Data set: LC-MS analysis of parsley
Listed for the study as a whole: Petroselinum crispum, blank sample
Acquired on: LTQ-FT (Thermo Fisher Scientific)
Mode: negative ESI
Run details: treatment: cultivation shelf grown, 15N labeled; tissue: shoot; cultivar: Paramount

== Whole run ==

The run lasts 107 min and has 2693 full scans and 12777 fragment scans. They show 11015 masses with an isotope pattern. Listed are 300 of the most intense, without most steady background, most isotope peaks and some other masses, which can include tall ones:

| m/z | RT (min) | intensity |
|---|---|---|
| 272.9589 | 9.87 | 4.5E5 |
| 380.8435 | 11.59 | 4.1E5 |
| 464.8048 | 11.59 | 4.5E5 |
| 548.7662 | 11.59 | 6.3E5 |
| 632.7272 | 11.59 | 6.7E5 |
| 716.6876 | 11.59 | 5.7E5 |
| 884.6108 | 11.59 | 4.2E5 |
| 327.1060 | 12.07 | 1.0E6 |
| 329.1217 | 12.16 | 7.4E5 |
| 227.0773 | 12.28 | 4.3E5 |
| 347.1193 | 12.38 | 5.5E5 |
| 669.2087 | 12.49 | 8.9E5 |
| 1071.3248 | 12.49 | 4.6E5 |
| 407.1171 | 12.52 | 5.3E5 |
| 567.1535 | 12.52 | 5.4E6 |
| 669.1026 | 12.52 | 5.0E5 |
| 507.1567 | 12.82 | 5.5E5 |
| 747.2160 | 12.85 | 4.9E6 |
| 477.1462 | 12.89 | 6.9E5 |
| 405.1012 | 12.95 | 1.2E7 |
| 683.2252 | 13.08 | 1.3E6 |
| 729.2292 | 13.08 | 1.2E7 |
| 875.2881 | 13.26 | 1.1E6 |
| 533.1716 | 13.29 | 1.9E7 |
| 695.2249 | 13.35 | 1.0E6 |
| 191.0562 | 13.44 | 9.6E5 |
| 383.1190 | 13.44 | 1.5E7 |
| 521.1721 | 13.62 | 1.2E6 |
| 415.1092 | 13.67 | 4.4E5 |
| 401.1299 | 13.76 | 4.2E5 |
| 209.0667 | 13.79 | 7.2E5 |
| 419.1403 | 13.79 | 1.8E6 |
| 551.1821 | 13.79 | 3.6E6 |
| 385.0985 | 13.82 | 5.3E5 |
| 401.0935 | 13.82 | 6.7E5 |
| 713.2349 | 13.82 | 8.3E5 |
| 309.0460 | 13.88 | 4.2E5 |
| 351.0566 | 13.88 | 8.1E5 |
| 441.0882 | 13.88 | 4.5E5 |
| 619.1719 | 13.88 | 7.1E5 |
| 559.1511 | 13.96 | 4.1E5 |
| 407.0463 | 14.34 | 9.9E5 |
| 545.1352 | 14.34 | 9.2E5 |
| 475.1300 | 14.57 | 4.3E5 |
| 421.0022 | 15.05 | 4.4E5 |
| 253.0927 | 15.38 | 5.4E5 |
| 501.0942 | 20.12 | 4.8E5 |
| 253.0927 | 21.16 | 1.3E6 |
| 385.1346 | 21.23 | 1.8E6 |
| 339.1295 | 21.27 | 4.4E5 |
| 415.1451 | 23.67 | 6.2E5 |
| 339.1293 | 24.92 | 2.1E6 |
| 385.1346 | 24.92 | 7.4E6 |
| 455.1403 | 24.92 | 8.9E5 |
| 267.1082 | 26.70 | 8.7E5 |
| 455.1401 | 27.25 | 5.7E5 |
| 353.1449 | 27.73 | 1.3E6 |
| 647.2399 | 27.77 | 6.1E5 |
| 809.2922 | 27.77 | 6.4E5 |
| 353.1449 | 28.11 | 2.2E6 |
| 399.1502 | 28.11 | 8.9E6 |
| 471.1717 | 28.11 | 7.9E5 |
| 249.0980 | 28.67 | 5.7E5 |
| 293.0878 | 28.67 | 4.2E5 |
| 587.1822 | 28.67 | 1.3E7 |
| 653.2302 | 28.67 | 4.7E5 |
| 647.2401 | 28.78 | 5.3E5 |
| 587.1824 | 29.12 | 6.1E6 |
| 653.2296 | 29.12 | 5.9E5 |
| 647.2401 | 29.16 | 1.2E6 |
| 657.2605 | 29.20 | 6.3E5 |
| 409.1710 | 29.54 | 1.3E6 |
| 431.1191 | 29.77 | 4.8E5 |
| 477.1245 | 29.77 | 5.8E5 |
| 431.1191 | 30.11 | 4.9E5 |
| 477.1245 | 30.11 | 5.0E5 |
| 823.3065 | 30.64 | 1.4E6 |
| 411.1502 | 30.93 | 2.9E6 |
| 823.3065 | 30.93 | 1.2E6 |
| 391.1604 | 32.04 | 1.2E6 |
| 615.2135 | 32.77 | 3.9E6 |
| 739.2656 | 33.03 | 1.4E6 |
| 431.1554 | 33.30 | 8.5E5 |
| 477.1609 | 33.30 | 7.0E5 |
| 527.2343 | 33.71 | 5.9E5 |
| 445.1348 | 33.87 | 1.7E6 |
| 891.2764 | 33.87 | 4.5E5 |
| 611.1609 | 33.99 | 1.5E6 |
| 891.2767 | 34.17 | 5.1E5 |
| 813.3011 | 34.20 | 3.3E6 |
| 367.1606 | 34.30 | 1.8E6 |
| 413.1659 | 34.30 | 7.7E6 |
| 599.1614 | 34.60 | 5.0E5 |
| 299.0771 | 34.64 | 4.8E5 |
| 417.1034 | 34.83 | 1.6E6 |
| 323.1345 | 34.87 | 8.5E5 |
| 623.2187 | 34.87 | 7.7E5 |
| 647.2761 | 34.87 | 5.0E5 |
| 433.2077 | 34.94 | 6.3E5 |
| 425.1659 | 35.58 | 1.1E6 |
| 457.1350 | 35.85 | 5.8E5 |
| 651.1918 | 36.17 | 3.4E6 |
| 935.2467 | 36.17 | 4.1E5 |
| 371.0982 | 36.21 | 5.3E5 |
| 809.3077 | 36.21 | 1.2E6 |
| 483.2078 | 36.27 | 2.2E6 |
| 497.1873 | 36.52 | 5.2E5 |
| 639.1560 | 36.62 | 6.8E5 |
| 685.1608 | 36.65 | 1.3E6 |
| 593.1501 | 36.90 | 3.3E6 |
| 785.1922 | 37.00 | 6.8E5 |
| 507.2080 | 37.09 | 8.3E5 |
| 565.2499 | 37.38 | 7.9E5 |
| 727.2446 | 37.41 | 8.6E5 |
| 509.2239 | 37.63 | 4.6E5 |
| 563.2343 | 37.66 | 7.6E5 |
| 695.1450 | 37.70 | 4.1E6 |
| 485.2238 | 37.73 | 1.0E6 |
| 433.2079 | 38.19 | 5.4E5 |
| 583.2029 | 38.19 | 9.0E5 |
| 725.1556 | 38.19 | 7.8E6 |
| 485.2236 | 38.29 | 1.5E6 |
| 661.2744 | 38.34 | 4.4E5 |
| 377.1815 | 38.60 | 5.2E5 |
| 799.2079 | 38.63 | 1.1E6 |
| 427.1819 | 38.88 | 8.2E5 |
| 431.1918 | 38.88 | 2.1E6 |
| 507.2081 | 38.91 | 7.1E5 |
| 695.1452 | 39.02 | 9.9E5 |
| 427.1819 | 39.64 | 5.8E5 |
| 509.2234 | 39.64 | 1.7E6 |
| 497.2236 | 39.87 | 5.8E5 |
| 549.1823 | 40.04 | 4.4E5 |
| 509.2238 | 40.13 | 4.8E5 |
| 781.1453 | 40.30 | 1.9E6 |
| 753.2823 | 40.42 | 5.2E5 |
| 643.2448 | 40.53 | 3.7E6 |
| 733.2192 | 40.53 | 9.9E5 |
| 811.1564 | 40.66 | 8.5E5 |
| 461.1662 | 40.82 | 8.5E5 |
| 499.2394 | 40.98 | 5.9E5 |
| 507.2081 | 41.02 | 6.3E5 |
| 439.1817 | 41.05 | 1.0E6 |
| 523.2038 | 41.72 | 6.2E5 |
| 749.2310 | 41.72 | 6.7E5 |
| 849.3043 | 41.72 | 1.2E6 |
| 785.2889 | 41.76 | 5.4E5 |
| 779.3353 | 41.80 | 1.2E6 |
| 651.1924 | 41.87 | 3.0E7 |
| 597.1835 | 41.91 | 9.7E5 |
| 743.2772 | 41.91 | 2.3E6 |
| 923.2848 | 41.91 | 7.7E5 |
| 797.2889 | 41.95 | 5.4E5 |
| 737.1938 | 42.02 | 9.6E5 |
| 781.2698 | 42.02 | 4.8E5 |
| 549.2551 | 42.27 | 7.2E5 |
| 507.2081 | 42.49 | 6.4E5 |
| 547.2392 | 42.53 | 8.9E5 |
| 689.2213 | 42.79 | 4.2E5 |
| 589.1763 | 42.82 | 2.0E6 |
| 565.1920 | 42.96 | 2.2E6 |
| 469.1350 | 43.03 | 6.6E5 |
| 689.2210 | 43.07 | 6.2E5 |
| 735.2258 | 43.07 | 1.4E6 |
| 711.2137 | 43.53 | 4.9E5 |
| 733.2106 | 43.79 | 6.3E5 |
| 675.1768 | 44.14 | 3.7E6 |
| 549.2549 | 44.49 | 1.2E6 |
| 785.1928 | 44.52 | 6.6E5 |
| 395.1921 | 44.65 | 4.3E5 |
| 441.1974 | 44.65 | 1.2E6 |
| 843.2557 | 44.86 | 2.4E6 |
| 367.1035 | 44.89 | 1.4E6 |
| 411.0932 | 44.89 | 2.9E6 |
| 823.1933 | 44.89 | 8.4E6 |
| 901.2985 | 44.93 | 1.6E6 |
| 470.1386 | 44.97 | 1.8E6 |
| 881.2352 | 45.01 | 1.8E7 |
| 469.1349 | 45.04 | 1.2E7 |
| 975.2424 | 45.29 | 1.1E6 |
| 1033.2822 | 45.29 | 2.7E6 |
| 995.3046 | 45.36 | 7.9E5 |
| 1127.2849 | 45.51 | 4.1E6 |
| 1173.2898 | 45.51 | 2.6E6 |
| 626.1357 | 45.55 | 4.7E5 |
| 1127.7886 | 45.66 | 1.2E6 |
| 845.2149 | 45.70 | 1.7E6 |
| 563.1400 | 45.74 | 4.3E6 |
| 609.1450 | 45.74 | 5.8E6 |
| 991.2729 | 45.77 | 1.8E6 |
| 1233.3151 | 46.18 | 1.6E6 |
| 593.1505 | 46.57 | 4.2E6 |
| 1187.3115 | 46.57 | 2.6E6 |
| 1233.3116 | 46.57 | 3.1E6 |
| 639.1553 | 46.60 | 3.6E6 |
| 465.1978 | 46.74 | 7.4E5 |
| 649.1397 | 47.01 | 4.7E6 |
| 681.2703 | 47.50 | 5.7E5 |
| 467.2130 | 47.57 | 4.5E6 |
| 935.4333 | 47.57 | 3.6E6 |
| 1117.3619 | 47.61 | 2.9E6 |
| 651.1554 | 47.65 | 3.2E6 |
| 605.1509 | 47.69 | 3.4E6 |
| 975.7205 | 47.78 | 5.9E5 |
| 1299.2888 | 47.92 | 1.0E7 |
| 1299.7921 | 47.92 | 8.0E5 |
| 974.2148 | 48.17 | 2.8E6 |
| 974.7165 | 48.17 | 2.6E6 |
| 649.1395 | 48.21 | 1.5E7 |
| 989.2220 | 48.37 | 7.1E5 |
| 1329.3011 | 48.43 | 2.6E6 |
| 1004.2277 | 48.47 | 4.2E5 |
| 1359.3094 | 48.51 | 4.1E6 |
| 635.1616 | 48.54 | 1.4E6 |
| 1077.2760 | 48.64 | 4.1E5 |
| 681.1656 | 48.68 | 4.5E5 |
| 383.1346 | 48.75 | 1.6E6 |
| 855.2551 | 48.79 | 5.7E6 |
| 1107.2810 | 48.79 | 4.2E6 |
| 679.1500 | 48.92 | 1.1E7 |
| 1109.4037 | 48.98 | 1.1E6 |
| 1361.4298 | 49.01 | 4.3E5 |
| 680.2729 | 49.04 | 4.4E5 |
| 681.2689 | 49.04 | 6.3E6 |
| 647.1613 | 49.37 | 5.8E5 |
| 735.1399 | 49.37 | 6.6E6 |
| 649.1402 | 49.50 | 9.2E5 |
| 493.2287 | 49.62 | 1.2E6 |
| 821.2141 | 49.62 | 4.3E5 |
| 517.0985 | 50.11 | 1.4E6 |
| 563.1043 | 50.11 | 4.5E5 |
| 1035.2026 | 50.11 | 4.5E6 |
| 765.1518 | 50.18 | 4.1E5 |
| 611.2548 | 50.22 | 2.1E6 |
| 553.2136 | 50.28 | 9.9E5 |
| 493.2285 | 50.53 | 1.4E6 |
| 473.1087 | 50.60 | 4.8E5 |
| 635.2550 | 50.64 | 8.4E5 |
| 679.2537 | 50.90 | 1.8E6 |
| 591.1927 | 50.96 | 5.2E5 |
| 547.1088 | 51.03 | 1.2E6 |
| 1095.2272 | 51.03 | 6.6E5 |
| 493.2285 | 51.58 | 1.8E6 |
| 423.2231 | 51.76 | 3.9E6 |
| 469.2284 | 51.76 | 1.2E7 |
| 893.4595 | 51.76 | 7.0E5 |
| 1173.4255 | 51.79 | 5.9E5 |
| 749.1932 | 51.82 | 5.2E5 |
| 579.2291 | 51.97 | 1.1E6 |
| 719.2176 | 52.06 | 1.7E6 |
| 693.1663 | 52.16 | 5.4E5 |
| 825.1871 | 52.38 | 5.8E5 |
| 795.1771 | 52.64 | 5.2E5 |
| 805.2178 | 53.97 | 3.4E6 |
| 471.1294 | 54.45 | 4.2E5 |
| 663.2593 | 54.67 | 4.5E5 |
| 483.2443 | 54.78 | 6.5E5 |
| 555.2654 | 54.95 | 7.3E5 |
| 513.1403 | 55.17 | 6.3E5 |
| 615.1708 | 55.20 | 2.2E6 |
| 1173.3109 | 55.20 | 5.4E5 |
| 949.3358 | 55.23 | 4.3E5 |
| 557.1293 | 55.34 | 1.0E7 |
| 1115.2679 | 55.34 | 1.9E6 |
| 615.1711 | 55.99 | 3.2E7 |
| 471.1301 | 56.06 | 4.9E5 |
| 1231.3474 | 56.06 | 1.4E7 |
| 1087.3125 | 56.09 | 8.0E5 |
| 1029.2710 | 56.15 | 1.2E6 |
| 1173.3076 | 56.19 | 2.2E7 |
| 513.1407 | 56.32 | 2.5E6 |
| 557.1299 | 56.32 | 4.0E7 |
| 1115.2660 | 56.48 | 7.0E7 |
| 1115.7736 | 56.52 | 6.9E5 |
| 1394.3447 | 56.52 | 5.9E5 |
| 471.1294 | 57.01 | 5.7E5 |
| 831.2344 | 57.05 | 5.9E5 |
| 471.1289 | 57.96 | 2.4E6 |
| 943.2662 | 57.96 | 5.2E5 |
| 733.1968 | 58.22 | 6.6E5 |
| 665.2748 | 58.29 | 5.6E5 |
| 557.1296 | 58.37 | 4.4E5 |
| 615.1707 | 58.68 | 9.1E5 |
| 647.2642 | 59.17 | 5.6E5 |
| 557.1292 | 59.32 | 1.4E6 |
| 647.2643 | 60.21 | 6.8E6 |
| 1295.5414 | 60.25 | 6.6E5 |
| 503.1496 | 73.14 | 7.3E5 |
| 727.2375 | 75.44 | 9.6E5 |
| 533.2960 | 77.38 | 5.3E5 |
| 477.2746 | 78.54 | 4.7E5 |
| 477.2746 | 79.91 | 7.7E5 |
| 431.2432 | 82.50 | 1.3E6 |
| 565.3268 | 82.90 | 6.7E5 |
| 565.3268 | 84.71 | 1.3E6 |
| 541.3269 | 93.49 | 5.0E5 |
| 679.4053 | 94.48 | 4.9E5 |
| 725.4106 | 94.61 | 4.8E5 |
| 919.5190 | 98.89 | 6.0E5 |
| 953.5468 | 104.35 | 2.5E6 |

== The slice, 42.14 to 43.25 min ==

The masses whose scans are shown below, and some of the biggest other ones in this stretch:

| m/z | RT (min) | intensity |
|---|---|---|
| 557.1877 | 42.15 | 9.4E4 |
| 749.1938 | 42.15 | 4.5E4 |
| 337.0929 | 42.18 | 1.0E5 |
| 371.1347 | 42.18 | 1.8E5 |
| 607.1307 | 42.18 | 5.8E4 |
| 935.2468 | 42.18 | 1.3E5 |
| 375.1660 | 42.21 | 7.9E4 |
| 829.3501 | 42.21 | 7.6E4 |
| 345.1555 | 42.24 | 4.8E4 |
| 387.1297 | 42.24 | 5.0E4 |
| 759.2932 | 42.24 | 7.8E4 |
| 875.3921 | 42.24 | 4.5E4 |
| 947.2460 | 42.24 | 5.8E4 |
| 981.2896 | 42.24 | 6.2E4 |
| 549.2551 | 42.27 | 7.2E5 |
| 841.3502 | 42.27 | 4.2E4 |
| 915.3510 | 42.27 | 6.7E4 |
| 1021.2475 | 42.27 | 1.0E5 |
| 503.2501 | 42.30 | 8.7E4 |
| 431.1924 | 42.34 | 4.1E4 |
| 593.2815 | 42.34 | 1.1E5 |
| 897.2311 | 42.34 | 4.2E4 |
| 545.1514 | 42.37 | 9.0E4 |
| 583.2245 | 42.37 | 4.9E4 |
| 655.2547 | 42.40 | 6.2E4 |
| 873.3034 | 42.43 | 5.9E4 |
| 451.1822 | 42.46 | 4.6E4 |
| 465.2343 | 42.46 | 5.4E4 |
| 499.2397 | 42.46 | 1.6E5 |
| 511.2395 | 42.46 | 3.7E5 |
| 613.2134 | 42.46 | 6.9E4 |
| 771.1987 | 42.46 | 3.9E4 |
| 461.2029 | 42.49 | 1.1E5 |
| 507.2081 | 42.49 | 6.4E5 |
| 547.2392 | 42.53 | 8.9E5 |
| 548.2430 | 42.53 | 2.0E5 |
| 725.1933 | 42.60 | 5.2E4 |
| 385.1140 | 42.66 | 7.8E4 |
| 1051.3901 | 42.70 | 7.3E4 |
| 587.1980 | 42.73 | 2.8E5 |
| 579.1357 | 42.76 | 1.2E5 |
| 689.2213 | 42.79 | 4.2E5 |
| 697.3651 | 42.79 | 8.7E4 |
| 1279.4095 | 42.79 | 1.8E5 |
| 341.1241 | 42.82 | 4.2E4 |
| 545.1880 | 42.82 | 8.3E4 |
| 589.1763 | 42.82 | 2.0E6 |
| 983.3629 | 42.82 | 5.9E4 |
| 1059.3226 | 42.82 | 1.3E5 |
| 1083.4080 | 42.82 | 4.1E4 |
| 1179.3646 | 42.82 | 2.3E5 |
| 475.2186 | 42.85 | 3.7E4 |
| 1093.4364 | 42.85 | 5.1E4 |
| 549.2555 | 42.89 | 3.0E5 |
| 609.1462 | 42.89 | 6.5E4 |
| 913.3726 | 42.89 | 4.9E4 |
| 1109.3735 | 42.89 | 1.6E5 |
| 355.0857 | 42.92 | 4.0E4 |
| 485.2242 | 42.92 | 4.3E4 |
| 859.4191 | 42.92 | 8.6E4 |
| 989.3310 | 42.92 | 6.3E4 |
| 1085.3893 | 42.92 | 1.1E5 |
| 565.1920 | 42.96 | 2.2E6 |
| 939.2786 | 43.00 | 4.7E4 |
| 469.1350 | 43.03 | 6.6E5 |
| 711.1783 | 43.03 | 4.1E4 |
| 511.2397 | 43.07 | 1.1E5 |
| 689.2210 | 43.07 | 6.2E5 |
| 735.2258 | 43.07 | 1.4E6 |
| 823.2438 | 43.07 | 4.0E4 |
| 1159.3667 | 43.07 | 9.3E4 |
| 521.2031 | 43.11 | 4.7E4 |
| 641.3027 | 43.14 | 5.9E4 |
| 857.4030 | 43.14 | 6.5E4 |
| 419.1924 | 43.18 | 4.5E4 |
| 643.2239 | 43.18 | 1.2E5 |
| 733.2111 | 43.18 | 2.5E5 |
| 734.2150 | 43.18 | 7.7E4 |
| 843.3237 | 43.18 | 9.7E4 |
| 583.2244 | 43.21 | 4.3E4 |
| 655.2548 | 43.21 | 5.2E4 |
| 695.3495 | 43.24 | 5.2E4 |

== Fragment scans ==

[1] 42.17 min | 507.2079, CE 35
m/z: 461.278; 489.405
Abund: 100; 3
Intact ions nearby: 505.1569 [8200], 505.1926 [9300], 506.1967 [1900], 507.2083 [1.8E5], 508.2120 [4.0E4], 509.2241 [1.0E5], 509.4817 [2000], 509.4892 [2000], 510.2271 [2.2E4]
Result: The ion is C22H35O13-. This scan alone may not settle the call. Much of the strong signal is not assigned to this ion.

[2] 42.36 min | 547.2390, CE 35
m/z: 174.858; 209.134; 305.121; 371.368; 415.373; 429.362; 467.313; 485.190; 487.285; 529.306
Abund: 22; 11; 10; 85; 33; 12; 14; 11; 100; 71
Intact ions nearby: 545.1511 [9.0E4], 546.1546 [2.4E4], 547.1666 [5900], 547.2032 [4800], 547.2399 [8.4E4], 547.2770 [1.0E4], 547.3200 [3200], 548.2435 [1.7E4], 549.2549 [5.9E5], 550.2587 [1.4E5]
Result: Ion formula probably C25H39O13-. This scan alone may not settle the call. Much of the strong signal is not assigned to this ion.

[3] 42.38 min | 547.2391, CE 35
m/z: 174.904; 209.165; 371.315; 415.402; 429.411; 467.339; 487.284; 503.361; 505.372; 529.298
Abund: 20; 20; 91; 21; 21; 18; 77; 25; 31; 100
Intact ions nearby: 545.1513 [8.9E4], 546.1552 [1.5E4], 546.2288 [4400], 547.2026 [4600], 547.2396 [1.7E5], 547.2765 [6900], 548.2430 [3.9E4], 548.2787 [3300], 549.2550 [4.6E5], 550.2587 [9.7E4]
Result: Ion formula probably C25H39O13-. This scan alone may not settle the call. Much of the strong signal is not assigned to this ion.

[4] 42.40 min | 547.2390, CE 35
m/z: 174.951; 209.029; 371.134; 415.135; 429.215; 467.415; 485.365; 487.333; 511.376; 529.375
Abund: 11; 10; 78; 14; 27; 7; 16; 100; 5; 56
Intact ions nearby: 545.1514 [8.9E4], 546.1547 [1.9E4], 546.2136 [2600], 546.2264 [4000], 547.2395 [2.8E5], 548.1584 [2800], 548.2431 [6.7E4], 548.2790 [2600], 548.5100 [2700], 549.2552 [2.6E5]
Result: Fragments: 371.134 C17H23O9-, 209.029 C6H9O8-. Ion formula probably C25H39O13-. Much of the strong signal is not assigned to this ion.

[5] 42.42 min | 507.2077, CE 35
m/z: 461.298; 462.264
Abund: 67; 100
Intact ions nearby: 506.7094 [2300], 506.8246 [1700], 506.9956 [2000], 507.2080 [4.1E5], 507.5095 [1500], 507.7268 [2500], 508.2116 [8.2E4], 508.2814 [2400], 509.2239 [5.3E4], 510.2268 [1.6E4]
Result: Ion formula probably C22H35O13-. This scan alone may not settle the call. Much of the strong signal is not assigned to this ion.

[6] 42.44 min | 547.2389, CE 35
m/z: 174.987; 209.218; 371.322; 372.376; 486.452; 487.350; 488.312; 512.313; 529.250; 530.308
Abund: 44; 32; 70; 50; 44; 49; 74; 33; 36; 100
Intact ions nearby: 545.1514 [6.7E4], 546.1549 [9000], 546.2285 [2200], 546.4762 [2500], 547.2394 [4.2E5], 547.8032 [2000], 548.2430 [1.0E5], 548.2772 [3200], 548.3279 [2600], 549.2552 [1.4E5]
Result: Ion formula probably C25H39O13-. This scan alone may not settle the call. Much of the strong signal is not assigned to this ion.

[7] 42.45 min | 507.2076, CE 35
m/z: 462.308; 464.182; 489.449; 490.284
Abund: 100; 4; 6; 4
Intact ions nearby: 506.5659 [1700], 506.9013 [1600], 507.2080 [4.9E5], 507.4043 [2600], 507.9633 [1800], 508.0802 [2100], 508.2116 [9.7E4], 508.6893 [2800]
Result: Ion formula probably C22H35O13-. This scan alone may not settle the call. Much of the strong signal is not assigned to this ion.

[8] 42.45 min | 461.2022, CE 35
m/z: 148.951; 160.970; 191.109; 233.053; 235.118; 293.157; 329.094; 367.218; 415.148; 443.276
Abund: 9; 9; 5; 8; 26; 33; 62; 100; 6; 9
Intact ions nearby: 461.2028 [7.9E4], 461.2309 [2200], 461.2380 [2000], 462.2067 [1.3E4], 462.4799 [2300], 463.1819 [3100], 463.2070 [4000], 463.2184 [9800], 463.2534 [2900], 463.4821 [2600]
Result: Ion formula probably C21H33O11-. This ion alone may not settle the call. Much of the strong signal is not assigned to this ion.

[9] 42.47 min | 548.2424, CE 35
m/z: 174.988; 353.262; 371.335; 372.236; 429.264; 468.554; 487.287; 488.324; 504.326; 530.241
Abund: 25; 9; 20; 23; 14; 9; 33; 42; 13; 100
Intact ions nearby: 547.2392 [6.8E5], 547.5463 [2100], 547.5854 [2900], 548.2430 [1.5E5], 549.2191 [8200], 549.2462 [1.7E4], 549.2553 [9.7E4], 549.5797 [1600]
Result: Ion formula probably C25H39O13-. The selected precursor is its M+1 isotope peak.

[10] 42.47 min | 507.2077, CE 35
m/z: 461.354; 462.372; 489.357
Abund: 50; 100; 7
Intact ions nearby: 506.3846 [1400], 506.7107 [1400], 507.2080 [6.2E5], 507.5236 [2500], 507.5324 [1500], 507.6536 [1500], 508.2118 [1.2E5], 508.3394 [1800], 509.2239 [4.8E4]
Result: Ion formula probably C22H35O13-. This scan alone may not settle the call. Much of the strong signal is not assigned to this ion.

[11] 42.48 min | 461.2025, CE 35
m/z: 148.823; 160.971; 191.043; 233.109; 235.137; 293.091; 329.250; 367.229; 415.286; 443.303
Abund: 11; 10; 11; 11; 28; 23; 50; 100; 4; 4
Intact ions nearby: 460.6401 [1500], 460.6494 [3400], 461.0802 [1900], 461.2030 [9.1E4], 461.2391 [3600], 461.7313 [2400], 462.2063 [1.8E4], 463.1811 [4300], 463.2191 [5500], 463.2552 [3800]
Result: Ion formula probably C21H33O11-. This ion alone may not settle the call. Much of the strong signal is not assigned to this ion.

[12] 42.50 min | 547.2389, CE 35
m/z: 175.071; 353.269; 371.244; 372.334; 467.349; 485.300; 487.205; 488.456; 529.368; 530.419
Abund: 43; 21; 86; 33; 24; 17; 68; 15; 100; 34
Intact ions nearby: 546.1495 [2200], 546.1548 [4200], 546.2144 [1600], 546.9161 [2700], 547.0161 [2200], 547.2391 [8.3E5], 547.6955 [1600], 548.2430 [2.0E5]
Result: Ion formula probably C25H39O13-. This scan alone may not settle the call. Much of the strong signal is not assigned to this ion.

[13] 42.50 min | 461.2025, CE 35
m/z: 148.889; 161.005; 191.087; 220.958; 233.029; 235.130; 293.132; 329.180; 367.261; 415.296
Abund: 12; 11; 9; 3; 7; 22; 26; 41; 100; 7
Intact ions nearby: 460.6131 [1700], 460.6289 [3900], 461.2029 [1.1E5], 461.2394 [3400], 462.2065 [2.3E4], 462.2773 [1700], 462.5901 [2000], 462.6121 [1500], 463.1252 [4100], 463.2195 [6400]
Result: Ion formula probably C21H33O11-. This ion alone may not settle the call. Much of the strong signal is not assigned to this ion.

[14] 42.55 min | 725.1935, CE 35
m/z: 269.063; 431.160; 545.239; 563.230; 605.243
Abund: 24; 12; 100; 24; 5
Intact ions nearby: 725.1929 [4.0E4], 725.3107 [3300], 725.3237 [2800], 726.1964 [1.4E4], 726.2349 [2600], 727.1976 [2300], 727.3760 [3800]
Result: Ion formula probably C32H37O19-. This ion alone may not settle the call.

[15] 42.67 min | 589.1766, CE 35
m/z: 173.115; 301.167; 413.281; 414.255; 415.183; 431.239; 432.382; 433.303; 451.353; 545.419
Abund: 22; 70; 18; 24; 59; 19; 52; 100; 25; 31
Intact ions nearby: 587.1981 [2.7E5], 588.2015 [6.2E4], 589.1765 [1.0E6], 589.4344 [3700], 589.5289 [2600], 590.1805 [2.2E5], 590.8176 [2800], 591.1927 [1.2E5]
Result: Ion formula probably C25H33O16-. Much of the strong signal is not assigned to this ion.

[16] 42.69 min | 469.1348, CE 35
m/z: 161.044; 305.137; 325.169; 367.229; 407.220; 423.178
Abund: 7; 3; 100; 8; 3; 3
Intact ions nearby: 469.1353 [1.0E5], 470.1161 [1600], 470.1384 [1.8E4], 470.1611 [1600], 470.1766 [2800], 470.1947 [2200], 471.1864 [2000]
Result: Ion formula probably C21H25O12-. This scan alone may not settle the call. Much of the strong signal is not assigned to this ion.

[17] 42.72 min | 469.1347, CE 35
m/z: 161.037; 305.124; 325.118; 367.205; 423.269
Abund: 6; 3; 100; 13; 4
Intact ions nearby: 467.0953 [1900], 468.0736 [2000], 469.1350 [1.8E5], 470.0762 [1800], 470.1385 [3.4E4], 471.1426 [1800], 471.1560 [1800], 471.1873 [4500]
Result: Ion formula probably C21H25O12-. This scan alone may not settle the call. Much of the strong signal is not assigned to this ion.

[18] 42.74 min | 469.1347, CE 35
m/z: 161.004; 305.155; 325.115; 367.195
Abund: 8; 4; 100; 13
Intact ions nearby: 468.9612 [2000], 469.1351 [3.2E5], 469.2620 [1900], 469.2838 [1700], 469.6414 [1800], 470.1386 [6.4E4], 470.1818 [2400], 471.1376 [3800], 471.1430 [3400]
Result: Ion formula probably C21H25O12-. This scan alone may not settle the call.

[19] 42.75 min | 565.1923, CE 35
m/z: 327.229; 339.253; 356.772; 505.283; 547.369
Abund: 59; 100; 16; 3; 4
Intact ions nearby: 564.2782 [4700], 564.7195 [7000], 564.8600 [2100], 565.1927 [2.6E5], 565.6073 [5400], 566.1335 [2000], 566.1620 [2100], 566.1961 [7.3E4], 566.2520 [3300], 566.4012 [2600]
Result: The ion is C27H33O13-. This scan alone may not settle the call. Much of the strong signal is not assigned to this ion.

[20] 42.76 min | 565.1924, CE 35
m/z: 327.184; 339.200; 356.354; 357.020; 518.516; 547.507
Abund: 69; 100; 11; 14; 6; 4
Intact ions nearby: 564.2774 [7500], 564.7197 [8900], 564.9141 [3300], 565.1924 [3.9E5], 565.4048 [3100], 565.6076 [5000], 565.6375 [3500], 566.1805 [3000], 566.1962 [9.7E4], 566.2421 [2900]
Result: The ion is C27H33O13-. This scan alone may not settle the call.

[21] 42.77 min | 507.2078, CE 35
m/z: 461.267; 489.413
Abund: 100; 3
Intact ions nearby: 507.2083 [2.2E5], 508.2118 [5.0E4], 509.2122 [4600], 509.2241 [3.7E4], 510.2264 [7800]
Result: Ion formula probably C22H35O13-. Much of the strong signal is not assigned to this ion.

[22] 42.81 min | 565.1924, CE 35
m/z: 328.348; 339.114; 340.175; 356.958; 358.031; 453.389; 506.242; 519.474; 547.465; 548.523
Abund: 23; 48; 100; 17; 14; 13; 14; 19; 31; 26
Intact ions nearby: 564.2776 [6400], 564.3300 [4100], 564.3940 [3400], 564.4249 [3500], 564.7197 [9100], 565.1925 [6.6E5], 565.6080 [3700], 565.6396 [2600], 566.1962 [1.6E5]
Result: The ion is C27H33O13-. This scan alone may not settle the call.

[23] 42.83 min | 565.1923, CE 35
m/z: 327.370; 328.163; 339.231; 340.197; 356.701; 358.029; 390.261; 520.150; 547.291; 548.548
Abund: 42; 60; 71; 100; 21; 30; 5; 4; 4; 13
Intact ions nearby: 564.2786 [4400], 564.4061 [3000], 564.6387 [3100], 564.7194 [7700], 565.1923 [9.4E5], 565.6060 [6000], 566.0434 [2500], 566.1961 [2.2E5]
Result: The ion is C27H33O13-. This scan alone may not settle the call. Much of the strong signal is not assigned to this ion.

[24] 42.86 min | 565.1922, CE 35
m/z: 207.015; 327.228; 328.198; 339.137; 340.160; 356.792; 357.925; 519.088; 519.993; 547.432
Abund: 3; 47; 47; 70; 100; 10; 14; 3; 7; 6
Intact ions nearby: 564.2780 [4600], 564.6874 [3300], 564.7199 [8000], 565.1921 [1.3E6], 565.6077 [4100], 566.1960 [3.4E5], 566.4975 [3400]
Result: The ion is C27H33O13-. This scan alone may not settle the call.

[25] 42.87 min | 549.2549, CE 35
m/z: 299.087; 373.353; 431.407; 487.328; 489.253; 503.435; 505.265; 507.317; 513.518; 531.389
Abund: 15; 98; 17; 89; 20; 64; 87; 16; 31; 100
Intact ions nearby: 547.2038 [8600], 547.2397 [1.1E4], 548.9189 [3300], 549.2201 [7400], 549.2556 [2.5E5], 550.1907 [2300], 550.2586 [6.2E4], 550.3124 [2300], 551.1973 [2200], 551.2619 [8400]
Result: Ion formula probably C25H41O13-. Much of the strong signal is not assigned to this ion.

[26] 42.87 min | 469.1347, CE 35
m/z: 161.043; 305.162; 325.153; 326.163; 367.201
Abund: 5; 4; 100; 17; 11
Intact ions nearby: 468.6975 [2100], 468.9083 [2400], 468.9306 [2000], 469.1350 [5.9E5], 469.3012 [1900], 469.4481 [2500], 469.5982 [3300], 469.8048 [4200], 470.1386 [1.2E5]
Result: Ion formula probably C21H25O12-. This scan alone may not settle the call. Much of the strong signal is not assigned to this ion.

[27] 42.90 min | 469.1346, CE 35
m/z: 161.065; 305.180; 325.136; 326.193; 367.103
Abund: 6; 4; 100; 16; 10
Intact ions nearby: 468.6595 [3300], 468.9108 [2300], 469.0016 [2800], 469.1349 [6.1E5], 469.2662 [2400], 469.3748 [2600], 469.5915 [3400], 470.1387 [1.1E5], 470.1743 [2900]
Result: Ion formula probably C21H25O12-. This scan alone may not settle the call. Much of the strong signal is not assigned to this ion.

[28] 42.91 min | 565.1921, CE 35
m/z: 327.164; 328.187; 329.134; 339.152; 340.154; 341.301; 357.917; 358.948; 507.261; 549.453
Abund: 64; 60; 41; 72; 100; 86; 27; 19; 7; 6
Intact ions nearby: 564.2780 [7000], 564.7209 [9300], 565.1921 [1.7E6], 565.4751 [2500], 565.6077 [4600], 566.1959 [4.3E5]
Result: The ion is C27H33O13-. This scan alone may not settle the call.

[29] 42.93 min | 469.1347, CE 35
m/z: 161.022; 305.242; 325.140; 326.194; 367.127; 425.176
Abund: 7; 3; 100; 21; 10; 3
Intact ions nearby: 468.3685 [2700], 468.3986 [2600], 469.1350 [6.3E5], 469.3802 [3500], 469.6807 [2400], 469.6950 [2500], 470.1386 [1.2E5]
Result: Ion formula probably C21H25O12-. This scan alone may not settle the call. Much of the strong signal is not assigned to this ion.

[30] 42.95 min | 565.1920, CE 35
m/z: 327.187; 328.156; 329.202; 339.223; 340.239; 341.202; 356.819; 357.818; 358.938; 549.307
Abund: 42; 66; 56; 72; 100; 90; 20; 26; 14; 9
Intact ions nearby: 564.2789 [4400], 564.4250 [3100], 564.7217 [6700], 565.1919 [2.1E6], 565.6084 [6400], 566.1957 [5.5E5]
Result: Ion formula probably C27H33O13-. This scan alone may not settle the call. Much of the strong signal is not assigned to this ion.

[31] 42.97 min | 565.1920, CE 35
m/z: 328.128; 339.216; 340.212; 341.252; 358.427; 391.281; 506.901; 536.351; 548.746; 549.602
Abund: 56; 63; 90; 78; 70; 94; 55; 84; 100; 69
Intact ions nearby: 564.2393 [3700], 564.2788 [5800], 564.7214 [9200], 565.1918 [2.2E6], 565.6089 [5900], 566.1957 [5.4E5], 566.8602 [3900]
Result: Ion formula probably C27H33O13-. This scan alone may not settle the call. Much of the strong signal is not assigned to this ion.

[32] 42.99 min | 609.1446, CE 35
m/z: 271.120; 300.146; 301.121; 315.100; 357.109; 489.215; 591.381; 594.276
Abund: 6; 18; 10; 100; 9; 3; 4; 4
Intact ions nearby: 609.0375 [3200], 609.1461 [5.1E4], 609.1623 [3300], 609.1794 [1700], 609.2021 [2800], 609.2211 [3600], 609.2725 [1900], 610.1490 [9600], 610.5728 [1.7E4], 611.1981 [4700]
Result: The ion is C27H29O16-. This scan alone may not settle the call.

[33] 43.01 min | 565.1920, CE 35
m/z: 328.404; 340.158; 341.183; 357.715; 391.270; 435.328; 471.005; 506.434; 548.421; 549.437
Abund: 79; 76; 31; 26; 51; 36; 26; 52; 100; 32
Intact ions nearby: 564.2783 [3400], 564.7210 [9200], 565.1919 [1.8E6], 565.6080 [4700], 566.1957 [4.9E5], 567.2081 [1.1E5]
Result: Ion formula probably C27H33O13-. Much of the strong signal is not assigned to this ion.

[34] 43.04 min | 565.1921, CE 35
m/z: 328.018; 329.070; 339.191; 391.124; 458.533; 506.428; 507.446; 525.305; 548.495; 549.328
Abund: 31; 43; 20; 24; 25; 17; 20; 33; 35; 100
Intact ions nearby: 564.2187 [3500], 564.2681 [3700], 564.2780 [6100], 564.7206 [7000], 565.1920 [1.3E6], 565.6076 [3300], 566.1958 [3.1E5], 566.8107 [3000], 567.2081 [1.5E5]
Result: Ion formula probably C27H33O13-. This scan alone may not settle the call. Much of the strong signal is not assigned to this ion.

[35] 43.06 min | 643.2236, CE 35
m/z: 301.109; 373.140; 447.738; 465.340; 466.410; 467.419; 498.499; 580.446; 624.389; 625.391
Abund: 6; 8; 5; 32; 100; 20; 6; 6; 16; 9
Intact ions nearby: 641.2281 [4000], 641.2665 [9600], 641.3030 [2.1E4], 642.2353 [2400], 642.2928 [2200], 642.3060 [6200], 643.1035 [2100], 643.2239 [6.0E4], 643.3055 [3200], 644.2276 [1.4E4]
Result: Ion formula probably C29H39O16-. Much of the strong signal is not assigned to this ion.

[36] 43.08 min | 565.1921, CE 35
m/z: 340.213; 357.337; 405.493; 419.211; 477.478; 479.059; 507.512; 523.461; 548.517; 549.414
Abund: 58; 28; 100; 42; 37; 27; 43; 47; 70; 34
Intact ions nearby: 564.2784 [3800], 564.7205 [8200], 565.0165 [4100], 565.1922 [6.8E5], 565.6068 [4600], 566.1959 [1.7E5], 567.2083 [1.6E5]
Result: Ion formula probably C27H33O13-. This scan alone may not settle the call. Much of the strong signal is not assigned to this ion.

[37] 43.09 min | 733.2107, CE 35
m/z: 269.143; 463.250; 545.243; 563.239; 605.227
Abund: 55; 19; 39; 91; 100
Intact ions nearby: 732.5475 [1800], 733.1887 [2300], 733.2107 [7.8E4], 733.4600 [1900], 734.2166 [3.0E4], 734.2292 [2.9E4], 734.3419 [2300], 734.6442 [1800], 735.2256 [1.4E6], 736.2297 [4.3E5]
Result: Tentative formulas, best first: C34H41N2O12S2- 0.09.

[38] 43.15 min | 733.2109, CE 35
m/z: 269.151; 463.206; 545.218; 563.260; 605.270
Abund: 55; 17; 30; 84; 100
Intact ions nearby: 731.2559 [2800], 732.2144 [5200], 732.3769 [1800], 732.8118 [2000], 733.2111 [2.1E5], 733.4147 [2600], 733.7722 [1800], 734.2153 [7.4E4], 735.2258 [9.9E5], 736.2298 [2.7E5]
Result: Tentative formulas, best first: C34H41N2O12S2- 0.09.

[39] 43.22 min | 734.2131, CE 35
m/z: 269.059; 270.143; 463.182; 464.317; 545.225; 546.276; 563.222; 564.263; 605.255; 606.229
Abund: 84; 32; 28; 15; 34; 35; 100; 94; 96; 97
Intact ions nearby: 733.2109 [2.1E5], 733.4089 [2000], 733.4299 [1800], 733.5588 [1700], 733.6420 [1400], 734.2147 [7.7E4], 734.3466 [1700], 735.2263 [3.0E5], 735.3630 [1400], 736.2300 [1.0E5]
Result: Tentative formulas, best first: C34H42NO13P2- 0.09.

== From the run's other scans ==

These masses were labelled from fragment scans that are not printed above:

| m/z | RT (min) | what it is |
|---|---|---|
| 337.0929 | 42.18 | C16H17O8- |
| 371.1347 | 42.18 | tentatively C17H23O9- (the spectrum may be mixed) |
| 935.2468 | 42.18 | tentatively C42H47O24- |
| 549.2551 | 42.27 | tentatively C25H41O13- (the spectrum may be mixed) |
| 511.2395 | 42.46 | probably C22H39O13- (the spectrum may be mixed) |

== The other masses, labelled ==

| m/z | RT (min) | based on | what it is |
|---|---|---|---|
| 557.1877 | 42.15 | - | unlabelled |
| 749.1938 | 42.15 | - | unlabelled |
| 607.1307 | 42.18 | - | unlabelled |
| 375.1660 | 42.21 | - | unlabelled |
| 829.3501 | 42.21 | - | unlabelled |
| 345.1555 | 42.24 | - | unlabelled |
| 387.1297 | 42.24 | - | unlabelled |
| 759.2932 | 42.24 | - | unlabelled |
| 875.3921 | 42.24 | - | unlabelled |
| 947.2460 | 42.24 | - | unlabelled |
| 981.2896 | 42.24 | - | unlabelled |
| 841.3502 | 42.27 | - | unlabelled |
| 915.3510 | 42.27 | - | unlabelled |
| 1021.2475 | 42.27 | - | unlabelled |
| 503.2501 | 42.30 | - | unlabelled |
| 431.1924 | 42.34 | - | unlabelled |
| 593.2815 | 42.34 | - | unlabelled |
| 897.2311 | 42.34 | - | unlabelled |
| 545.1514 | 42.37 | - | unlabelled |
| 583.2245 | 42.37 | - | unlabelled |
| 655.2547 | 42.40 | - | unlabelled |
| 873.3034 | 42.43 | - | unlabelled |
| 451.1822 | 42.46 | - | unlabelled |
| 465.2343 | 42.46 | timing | probably [M-H]- of the molecule that gives 511.2395 (C21H38O11) |
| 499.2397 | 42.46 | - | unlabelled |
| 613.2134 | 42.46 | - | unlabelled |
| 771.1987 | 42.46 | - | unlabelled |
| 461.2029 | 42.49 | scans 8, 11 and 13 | tentatively C21H33O11- (the spectrum may be mixed) |
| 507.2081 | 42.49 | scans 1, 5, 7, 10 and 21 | probably C22H35O13- (the spectrum may be mixed) |
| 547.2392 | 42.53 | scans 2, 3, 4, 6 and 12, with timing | tentatively C25H39O13- (the spectrum may be mixed), though it may just be [M-H+CH3COONa]- of the molecule that gives 511.2395 (C21H38O11) |
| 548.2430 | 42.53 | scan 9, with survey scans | probably an isotope peak of 547.2392 |
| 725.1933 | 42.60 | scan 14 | tentatively C32H37O19- |
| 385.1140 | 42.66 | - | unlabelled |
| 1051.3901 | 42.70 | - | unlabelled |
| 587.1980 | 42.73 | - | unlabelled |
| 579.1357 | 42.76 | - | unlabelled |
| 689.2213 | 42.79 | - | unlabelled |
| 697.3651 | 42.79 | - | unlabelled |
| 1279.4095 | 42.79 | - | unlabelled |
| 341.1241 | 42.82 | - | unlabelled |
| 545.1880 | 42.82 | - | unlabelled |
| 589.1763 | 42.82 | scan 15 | tentatively C25H33O16- (the spectrum may be mixed) |
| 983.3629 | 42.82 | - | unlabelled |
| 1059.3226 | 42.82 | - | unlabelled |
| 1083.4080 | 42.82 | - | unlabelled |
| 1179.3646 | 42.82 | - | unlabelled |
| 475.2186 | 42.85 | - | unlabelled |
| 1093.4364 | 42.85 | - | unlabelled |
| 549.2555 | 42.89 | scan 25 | tentatively C25H41O13- (the spectrum may be mixed) |
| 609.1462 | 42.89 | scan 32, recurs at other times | probably C27H29O16- (perhaps background, or a peak's tail) |
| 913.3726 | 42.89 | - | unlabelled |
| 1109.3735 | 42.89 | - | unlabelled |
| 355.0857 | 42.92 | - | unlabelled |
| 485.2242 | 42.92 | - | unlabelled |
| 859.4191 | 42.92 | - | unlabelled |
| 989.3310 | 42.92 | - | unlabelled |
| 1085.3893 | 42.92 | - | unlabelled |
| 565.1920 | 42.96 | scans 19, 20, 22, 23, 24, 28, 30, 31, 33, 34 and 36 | probably C27H33O13- (the spectrum may be mixed) |
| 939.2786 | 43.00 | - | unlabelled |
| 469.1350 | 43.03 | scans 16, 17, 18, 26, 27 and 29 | tentatively C21H25O12- (the spectrum may be mixed) |
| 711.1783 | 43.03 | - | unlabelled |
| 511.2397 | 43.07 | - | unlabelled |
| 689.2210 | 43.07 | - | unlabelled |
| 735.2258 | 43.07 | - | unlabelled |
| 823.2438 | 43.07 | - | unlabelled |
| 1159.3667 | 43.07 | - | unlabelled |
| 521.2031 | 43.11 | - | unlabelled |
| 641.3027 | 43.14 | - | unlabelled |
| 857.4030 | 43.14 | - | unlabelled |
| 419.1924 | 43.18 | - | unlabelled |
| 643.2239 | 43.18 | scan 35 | tentatively C29H39O16- (the spectrum may be mixed) |
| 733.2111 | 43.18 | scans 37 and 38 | unlabelled |
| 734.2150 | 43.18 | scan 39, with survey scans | probably an isotope peak of 733.2111 |
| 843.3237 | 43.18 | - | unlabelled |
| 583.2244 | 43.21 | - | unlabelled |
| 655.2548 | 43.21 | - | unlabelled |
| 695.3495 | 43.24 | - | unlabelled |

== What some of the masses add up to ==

- At 42.46 min, 2 masses probably come from one molecule, C21H38O11: 511.2395 [M+HCOO]- and 465.2343 [M-H]-.